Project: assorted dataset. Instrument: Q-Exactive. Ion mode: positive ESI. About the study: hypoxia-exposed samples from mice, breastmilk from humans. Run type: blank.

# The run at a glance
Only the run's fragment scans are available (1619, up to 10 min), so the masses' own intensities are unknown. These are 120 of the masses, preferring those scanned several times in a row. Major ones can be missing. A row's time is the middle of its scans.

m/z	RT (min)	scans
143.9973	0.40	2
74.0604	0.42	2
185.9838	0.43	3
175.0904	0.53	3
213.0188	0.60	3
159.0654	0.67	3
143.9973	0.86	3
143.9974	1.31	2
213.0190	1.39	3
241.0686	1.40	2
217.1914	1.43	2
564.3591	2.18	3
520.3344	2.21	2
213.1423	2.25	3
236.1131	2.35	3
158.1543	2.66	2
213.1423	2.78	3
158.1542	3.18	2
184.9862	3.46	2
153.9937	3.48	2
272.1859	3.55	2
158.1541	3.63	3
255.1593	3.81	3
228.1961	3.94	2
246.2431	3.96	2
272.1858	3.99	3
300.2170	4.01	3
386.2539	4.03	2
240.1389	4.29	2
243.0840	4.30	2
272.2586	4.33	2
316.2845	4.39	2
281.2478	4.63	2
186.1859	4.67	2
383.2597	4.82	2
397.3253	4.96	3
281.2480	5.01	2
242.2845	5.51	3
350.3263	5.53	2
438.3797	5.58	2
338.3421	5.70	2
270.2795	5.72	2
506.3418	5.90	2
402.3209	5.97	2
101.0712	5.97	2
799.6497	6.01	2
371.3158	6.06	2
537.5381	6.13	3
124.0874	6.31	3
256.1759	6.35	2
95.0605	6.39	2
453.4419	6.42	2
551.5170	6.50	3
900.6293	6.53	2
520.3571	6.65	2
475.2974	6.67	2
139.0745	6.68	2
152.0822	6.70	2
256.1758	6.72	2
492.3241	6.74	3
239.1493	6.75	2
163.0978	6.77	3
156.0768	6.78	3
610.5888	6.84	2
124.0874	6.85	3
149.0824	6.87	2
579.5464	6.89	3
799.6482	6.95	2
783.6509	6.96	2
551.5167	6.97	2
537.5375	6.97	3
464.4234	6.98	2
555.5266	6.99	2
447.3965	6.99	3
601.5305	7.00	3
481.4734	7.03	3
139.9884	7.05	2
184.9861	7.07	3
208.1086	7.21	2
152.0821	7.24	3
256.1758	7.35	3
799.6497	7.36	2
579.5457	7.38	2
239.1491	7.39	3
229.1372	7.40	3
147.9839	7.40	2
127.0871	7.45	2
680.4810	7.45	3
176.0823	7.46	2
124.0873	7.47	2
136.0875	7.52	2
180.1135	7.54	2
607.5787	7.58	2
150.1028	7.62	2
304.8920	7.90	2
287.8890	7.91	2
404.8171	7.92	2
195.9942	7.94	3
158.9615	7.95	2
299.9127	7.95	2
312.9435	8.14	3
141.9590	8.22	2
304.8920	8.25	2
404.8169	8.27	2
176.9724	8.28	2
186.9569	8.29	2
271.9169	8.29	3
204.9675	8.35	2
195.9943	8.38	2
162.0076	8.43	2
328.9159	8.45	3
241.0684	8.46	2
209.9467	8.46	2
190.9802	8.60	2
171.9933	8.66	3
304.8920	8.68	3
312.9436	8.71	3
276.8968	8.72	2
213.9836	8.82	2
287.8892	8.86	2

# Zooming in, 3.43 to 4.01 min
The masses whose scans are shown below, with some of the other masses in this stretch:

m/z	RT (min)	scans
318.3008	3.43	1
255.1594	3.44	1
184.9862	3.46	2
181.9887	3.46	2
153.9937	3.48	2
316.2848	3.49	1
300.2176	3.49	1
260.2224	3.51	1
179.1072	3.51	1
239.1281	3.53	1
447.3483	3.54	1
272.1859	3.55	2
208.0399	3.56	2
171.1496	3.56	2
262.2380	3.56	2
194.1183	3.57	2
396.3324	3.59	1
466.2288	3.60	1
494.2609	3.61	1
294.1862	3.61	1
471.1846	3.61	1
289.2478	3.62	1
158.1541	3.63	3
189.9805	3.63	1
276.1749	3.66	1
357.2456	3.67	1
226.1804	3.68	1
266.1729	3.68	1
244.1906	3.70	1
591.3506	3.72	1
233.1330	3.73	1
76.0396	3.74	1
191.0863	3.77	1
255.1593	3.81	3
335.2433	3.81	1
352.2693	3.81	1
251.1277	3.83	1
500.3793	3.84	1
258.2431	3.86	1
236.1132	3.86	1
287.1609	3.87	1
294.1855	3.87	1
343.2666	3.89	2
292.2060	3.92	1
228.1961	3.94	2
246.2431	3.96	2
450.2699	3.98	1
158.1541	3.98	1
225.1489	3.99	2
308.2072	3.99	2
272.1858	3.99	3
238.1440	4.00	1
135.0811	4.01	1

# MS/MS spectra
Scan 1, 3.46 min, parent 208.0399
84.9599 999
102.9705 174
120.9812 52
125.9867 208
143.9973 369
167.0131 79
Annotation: Reads as calcium adduct ion (CaC7H10N3O2+). Estimated probability 0.80.

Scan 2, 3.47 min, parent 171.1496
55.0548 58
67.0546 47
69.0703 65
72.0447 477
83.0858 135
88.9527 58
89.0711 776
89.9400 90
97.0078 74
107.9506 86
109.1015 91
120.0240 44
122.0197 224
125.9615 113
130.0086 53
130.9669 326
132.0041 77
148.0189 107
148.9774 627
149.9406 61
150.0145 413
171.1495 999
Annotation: [M+H]+ of C9H18N2O; a weak lead is 3-Cyclohexyl-1,1-dimethylurea, CN(C)C(=O)NC1CCCCC1 or something close to it.

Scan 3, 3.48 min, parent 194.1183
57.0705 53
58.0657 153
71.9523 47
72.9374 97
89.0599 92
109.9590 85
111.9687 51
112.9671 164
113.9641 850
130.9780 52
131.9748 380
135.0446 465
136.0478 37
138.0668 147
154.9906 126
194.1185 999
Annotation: C11H16NO2+; most likely C11H15NO2 as [M+H]+. No structure assigned.

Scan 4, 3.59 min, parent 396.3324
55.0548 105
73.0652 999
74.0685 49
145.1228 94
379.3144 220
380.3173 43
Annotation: Likely 4-[4-[4-[4-(4-hydroxybutoxy)butoxy]butoxy]butoxy]butan-1-ol, OCCCCOCCCCOCCCCOCCCCOCCCCO (C20H42O6, [M+NH4]+). Estimated probability 0.70.
Ranked candidates for C20H42O6 [M+NH4]+:
- 4-[4-[4-[4-(4-hydroxybutoxy)butoxy]butoxy]butoxy]butan-1-ol, OCCCCOCCCCOCCCCOCCCCOCCCCO (0.70)
- something else (0.30)
Peak assignments:
- 145.1228 C8H17O2+ (*CCCCOCCCCO)
- 73.0652 C4H9O+ (*CCCCO)
- 55.0548 C4H7+

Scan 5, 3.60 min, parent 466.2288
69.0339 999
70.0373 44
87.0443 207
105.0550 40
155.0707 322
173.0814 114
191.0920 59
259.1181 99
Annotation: Tentatively CC(O)CC(=O)OC(C)CC(=O)OC(C)CC(=O)OC(C)CC(=O)OC(C)CC(=O)O (C20H32O11, [M+NH4]+). Estimated probability 0.68.
Ranked candidates for C20H32O11 [M+NH4]+:
- CC(O)CC(=O)OC(C)CC(=O)OC(C)CC(=O)OC(C)CC(=O)OC(C)CC(=O)O (0.68)
- something else (0.32)
Peak assignments:
- 259.1181 C12H19O6+
- 191.0920 C8H15O5+
- 173.0814 C8H13O4+
- 155.0707 C8H11O3+
- 105.0550 C4H9O3+
- 87.0443 C4H7O2+
- 69.0339 C4H5O+

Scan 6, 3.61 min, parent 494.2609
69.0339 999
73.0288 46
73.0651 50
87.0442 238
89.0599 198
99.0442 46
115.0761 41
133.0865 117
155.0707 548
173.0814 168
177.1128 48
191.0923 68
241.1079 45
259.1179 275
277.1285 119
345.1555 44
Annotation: C22H40NO11+; most likely C22H36O11 as [M+NH4]+. No structure assigned. Estimated probability 0.81.
Ranked candidates for C22H36O11 [M+NH4]+:
- CCOC(=O)CC(C)OC(=O)CC(C)OC(=O)CC(C)OC(=O)CC(C)OC(=O)CC(C)O (in silico) (0.19)
- something else (0.81)
Peak assignments:
- 345.1555 C16H25O8+
- 277.1285 C12H21O7+
- 259.1179 C12H19O6+
- 241.1079 C12H17O5+
- 191.0923 C8H15O5+
- 177.1128 C8H17O4+
- 173.0814 C8H13O4+
- 155.0707 C8H11O3+
- 133.0865 C6H13O3+
- 115.0761 C6H11O2+
- 99.0442 C5H7O2+
- 89.0599 C4H9O2+
- 87.0442 C4H7O2+
- 73.0651 C4H9O+
- 73.0288 C3H5O2+
- 69.0339 C4H5O+

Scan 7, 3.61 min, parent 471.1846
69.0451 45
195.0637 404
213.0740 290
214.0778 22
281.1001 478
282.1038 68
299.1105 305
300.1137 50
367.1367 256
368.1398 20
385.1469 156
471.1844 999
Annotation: Elutes with scan 5, and the two masses fit one molecule, C20H32O11, as [M+NH4]+ there and [M+Na]+ here. Likely CC(O)CC(=O)OC(C)CC(=O)OC(C)CC(=O)OC(C)CC(=O)OC(C)CC(=O)O (C20H32O11, [M+Na]+). Estimated probability 0.77. Class: Carboxylic acids and derivatives.
Ranked candidates for C20H32O11 [M+Na]+:
- CC(O)CC(=O)OC(C)CC(=O)OC(C)CC(=O)OC(C)CC(=O)OC(C)CC(=O)O (0.77)
- something else (0.23)
Peak assignments:
- 471.1844 C20H32NaO11+ precursor
- 385.1469 C16H26NaO9+
- 367.1367 C16H24NaO8+
- 299.1105 C12H20NaO7+
- 281.1001 C12H18NaO6+
- 213.0740 C8H14NaO5+
- 195.0637 C8H12NaO4+

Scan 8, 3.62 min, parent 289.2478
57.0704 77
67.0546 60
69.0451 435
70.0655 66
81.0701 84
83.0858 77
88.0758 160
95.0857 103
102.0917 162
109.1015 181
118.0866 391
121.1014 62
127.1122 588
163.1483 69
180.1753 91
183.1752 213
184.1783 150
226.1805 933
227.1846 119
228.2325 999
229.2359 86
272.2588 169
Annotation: Low-mass fragments fit 127.1122 C8H15O+, 118.0866 C5H12NO2+, 88.0758 C4H10NO+, 83.0858 C6H11+, 81.0701 C6H9+, 70.0655 C4H8N+, 69.0451 C3H5N2+, 67.0546 C5H7+, 57.0704 C4H9+. Candidate ion formulas, none certain: C15H33N2O3+ 0.19. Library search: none.

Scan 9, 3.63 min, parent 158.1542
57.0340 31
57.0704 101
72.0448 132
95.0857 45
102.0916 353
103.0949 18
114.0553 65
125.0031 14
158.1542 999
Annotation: C9H20NO+; most likely C9H19NO as [M+H]+. No structure assigned. Estimated probability 0.91.
Peak assignments:
- 158.1542 C9H20NO+ precursor
- 102.0916 C5H12NO+
- 95.0857 C7H11+
- 72.0448 C3H6NO+
- 57.0704 C4H9+
- 57.0340 C3H5O+

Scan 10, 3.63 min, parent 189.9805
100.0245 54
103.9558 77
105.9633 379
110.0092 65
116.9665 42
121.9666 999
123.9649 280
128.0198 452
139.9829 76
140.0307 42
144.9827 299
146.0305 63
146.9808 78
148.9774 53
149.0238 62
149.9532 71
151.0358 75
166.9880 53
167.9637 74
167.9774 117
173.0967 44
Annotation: Likely inorganic or metal-containing ion. Estimated probability 0.80.

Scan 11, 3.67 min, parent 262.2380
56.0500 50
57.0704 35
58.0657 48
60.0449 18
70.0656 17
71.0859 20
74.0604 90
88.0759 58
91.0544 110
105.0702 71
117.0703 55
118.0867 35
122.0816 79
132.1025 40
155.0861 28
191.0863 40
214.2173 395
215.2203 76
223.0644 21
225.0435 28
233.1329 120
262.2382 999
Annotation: C14H32NO3+; most likely C14H31NO3 as [M+H]+. No structure assigned. Estimated probability 0.83.
Ranked candidates for C14H31NO3 [M+H]+:
- N,N-bis(2-hydroxyethyl)decan-1-amine oxide, CCCCCCCCCC[N+]([O-])(CCO)CCO (0.44)
- something else (0.56)
Peak assignments:
- 262.2382 C14H32NO3+ precursor
- 214.2173 C13H28NO+
- 132.1025 C6H14NO2+
- 122.0816 C4H12NO3+
- 118.0867 C5H12NO2+
- 105.0702 C8H9+
- 91.0544 C7H7+
- 88.0759 C4H10NO+
- 74.0604 C3H8NO+
- 71.0859 C5H11+
- 70.0656 C4H8N+
- 60.0449 C2H6NO+
- 58.0657 C3H8N+
- 57.0704 C4H9+
- 56.0500 C3H6N+

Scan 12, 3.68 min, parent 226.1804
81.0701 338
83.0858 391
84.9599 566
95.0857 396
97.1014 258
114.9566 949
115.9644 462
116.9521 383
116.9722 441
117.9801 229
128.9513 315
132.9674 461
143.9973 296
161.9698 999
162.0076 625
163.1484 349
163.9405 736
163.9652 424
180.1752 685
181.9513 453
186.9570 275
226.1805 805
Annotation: Tentative composition C13H24NO2+. A better scan would help confirm this. Much of the strong signal is not assigned to this ion.

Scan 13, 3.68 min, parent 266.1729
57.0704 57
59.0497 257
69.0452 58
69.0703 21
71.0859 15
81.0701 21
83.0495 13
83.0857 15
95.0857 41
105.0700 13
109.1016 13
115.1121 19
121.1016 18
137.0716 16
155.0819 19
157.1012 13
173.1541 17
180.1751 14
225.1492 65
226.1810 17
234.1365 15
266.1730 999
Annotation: C13H25NNaO3+; most likely C13H25NO3 as [M+Na]+. No structure assigned. Another ion of the same compound would help confirm this. Estimated probability 0.91.
Peak assignments:
- 266.1730 C13H25NNaO3+ precursor
- 226.1810 C13H24NO2+
- 225.1492 C13H21O3+
- 180.1751 C12H22N+
- 173.1541 C10H21O2+
- 157.1012 C12H13+
- 121.1016 C9H13+
- 115.1121 C7H15O+
- 109.1016 C8H13+
- 105.0700 C8H9+
- 95.0857 C7H11+
- 83.0857 C6H11+
- 83.0495 C5H7O+
- 81.0701 C6H9+
- 71.0859 C5H11+
- 69.0703 C5H9+
- 59.0497 C3H7O+
- 57.0704 C4H9+

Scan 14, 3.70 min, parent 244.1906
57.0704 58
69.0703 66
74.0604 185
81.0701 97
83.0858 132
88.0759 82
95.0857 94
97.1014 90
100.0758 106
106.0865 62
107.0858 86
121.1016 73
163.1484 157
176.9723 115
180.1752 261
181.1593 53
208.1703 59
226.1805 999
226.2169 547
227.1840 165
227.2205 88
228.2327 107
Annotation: Appears at about the same time as scan 13, and the two masses fit one molecule, C13H25NO3, as [M+Na]+ there and [M+H]+ here. So this ion is probably C13H26NO3+.
Ranked candidates for C13H25NO3 [M+H]+:
- 13-amino-13-oxotridecanoic acid, NC(=O)CCCCCCCCCCCC(=O)O (in silico) (0.09)
- N-Undecanoylglycine, CCCCCCCCCCC(=O)NCC(=O)O (0.05)
- something else (0.86)
Peak assignments:
- 226.1805 C13H24NO2+
- 208.1703 C13H22NO+
- 181.1593 C12H21O+
- 180.1752 C12H22N+
- 163.1484 C12H19+
- 121.1016 C9H13+
- 107.0858 C8H11+
- 106.0865 C4H12NO2+
- 100.0758 C5H10NO+
- 97.1014 C7H13+
- 95.0857 C7H11+
- 88.0759 C4H10NO+
- 83.0858 C6H11+
- 81.0701 C6H9+
- 74.0604 C3H8NO+
- 69.0703 C5H9+
- 57.0704 C4H9+

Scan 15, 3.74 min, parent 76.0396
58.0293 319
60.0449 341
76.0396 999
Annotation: C2H6NO2+; most likely C2H5NO2 as [M+H]+. No structure assigned.

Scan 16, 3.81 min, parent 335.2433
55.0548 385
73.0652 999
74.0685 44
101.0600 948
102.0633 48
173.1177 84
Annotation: Tentative composition C17H35O6+. Estimated probability 0.63.
Ranked candidates for C17H34O6 [M+H]+:
- CC(C)(C)OC(COC(=O)CCCCO)OC(CO)C(C)(C)C (0.14)
- 4-[2-[2-(2-propoxypropoxy)propoxy]propoxy]pentanoic acid, CCCOC(C)COC(C)COC(C)COC(C)CCC(=O)O (0.03)
- something else (0.83)
Peak assignments:
- 173.1177 C9H17O3+
- 101.0600 C5H9O2+
- 73.0652 C4H9O+
- 55.0548 C4H7+

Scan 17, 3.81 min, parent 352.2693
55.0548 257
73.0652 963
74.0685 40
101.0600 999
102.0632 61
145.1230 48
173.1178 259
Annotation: Candidate ion formulas, none certain: C17H38NO6+ 0.84. If right, neutral C17H34O6, [M+NH4]+. If C17H38NO6+: fragment formulas: 173.1178 C9H17O3+, 145.1230 C8H17O2+, 101.0600 C5H9O2+, 73.0652 C4H9O+, 55.0548 C4H7+. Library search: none.

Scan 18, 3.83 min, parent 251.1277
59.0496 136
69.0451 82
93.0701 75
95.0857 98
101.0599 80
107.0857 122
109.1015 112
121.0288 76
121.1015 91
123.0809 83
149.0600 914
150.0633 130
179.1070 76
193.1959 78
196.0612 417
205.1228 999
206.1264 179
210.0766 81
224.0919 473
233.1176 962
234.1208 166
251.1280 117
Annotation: C14H19O4+; most likely C14H18O4 as [M+H]+. No structure assigned. Estimated probability 0.81.
Peak assignments:
- 251.1280 C14H19O4+ precursor
- 233.1176 C14H17O3+
- 205.1228 C13H17O2+
- 179.1070 C11H15O2+
- 149.0600 C9H9O2+
- 123.0809 C8H11O+
- 121.1015 C9H13+
- 121.0288 C7H5O2+
- 109.1015 C8H13+
- 107.0857 C8H11+
- 101.0599 C5H9O2+
- 95.0857 C7H11+
- 93.0701 C7H9+
- 59.0496 C3H7O+

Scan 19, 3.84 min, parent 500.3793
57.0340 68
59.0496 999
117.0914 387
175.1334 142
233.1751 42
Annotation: Likely PPG (8), CC(O)COC(C)COC(C)COC(C)COC(C)COC(C)COC(C)COC(C)CO (C24H50O9, [M+NH4]+). Estimated probability 0.72. Class: Organooxygen compounds.
Ranked candidates for C24H50O9 [M+NH4]+:
- PPG (8), CC(O)COC(C)COC(C)COC(C)COC(C)COC(C)COC(C)COC(C)CO (0.72)
- CC(O)COC(C)COC(C)COC(C)COCC(C)OCC(C)OCC(C)OCC(C)O (0.06)
- something else (0.22)
Peak assignments:
- 233.1751 C12H25O4+
- 175.1334 C9H19O3+
- 117.0914 C6H13O2+
- 59.0496 C3H7O+
- 57.0340 C3H5O+

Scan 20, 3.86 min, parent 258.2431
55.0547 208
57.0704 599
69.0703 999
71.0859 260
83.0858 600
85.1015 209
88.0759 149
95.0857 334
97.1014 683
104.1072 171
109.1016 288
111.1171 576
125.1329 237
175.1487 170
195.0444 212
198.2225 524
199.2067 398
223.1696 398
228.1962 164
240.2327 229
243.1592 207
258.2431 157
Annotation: Composition C15H32NO2+; not identified further. Estimated probability 1.00.
Peak assignments:
- 258.2431 C15H32NO2+ precursor
- 240.2327 C15H30NO+
- 228.1962 C13H26NO2+
- 199.2067 C13H27O+
- 198.2225 C13H28N+
- 125.1329 C9H17+
- 111.1171 C8H15+
- 109.1016 C8H13+
- 97.1014 C7H13+
- 95.0857 C7H11+
- 85.1015 C6H13+
- 83.0858 C6H11+
- 71.0859 C5H11+
- 69.0703 C5H9+
- 57.0704 C4H9+
- 55.0547 C4H7+

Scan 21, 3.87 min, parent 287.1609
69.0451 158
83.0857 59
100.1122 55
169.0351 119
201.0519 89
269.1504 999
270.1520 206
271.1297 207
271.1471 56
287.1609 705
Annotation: Tentative composition C13H23N2O5+. Estimated probability 0.60.
Peak assignments:
- 287.1609 C13H23N2O5+ precursor
- 271.1297 C12H19N2O5+
- 269.1504 C13H21N2O4+
- 201.0519 C7H9N2O5+
- 100.1122 C6H14N+
- 83.0857 C6H11+
- 69.0451 C3H5N2+

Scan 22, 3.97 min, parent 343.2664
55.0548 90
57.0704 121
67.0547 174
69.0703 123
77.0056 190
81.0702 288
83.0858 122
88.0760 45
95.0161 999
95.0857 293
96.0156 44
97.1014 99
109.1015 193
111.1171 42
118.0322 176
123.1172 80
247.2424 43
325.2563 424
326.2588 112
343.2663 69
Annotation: C20H39O2S+; most likely C20H38O2S as [M+H]+. No structure assigned. Estimated probability 0.73.
Ranked candidates for C20H38O2S [M+H]+:
- CCCCCC=CCC=CCCCCCCCCS(=O)CCO (in silico) (0.18)
- something else (0.82)
Peak assignments:
- 343.2663 C20H39O2S+ precursor
- 325.2563 C20H37OS+
- 247.2424 C18H31+
- 123.1172 C9H15+
- 111.1171 C8H15+
- 109.1015 C8H13+
- 97.1014 C7H13+
- 95.0857 C7H11+
- 95.0161 C2H7O2S+
- 83.0858 C6H11+
- 81.0702 C6H9+
- 77.0056 C2H5OS+
- 69.0703 C5H9+
- 67.0547 C5H7+
- 57.0704 C4H9+
- 55.0548 C4H7+

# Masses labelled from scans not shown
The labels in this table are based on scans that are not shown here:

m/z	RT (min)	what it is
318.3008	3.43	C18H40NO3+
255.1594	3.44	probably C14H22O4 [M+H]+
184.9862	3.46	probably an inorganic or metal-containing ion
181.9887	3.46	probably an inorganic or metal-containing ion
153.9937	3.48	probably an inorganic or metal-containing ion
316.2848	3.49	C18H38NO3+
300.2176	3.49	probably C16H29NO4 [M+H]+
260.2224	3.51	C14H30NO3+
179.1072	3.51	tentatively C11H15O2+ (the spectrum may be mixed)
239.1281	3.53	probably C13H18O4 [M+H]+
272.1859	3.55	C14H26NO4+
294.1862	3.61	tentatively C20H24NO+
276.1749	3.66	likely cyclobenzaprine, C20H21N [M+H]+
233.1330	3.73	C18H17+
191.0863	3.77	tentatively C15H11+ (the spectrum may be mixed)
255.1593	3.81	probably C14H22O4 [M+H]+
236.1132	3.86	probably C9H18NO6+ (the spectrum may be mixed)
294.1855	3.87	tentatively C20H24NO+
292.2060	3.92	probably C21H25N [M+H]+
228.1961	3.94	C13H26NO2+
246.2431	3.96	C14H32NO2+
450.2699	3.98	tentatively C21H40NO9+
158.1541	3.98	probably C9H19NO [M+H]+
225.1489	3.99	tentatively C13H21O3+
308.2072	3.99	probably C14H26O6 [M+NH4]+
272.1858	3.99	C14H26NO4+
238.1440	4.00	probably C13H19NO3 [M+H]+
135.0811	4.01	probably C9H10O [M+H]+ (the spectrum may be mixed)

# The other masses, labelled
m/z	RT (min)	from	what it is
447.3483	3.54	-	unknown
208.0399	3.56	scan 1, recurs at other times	probably a calcium adduct ion (perhaps background, or a peak's tail)
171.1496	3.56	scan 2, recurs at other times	tentatively 3-Cyclohexyl-1,1-dimethylurea or an isomer, C9H18N2O [M+H]+ (perhaps background, or a peak's tail)
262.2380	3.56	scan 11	probably C14H31NO3 [M+H]+
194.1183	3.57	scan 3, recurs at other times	probably C11H15NO2 [M+H]+ (perhaps background, or a peak's tail)
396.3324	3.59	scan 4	likely 4-[4-[4-[4-(4-hydroxybutoxy)butoxy]butoxy]butoxy]butan-1-ol, C20H42O6 [M+NH4]+
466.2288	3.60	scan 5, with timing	probably [M+NH4]+ of the molecule that gives 471.1846 (C20H32O11)
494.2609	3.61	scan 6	probably C22H36O11 [M+NH4]+
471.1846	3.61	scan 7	likely CC(O)CC(=O)OC(C)CC(=O)OC(C)CC(=O)OC(C)CC(=O)OC(C)CC(=O)O, C20H32O11 [M+Na]+
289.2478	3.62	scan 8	unknown
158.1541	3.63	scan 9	probably C9H19NO [M+H]+
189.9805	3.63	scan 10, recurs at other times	probably an inorganic or metal-containing ion (perhaps background, or a peak's tail)
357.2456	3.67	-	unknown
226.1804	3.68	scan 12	tentatively C13H24NO2+ (the spectrum may be mixed)
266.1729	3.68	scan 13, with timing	probably [M+Na]+ of the molecule that gives 244.1906 (C13H25NO3)
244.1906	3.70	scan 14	probably C13H25NO3 [M+H]+
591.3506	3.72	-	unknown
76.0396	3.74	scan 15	probably C2H5NO2 [M+H]+
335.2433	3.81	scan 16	tentatively C17H35O6+
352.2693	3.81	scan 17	unknown
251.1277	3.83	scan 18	probably C14H18O4 [M+H]+
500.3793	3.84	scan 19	likely PPG (8), C24H50O9 [M+NH4]+, usually a lab contaminant
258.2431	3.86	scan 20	C15H32NO2+
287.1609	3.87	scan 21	tentatively C13H23N2O5+
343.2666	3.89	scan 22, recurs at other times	probably C20H38O2S [M+H]+ (perhaps background, or a peak's tail)

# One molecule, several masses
- At 3.61 min, 2 masses probably come from one molecule, likely CC(O)CC(=O)OC(C)CC(=O)OC(C)CC(=O)OC(C)CC(=O)OC(C)CC(=O)O (C20H32O11): 471.1846 [M+Na]+ and 466.2288 [M+NH4]+.
- At 3.70 min, 2 masses probably come from one molecule, C13H25NO3: 244.1906 [M+H]+ and 266.1729 [M+Na]+.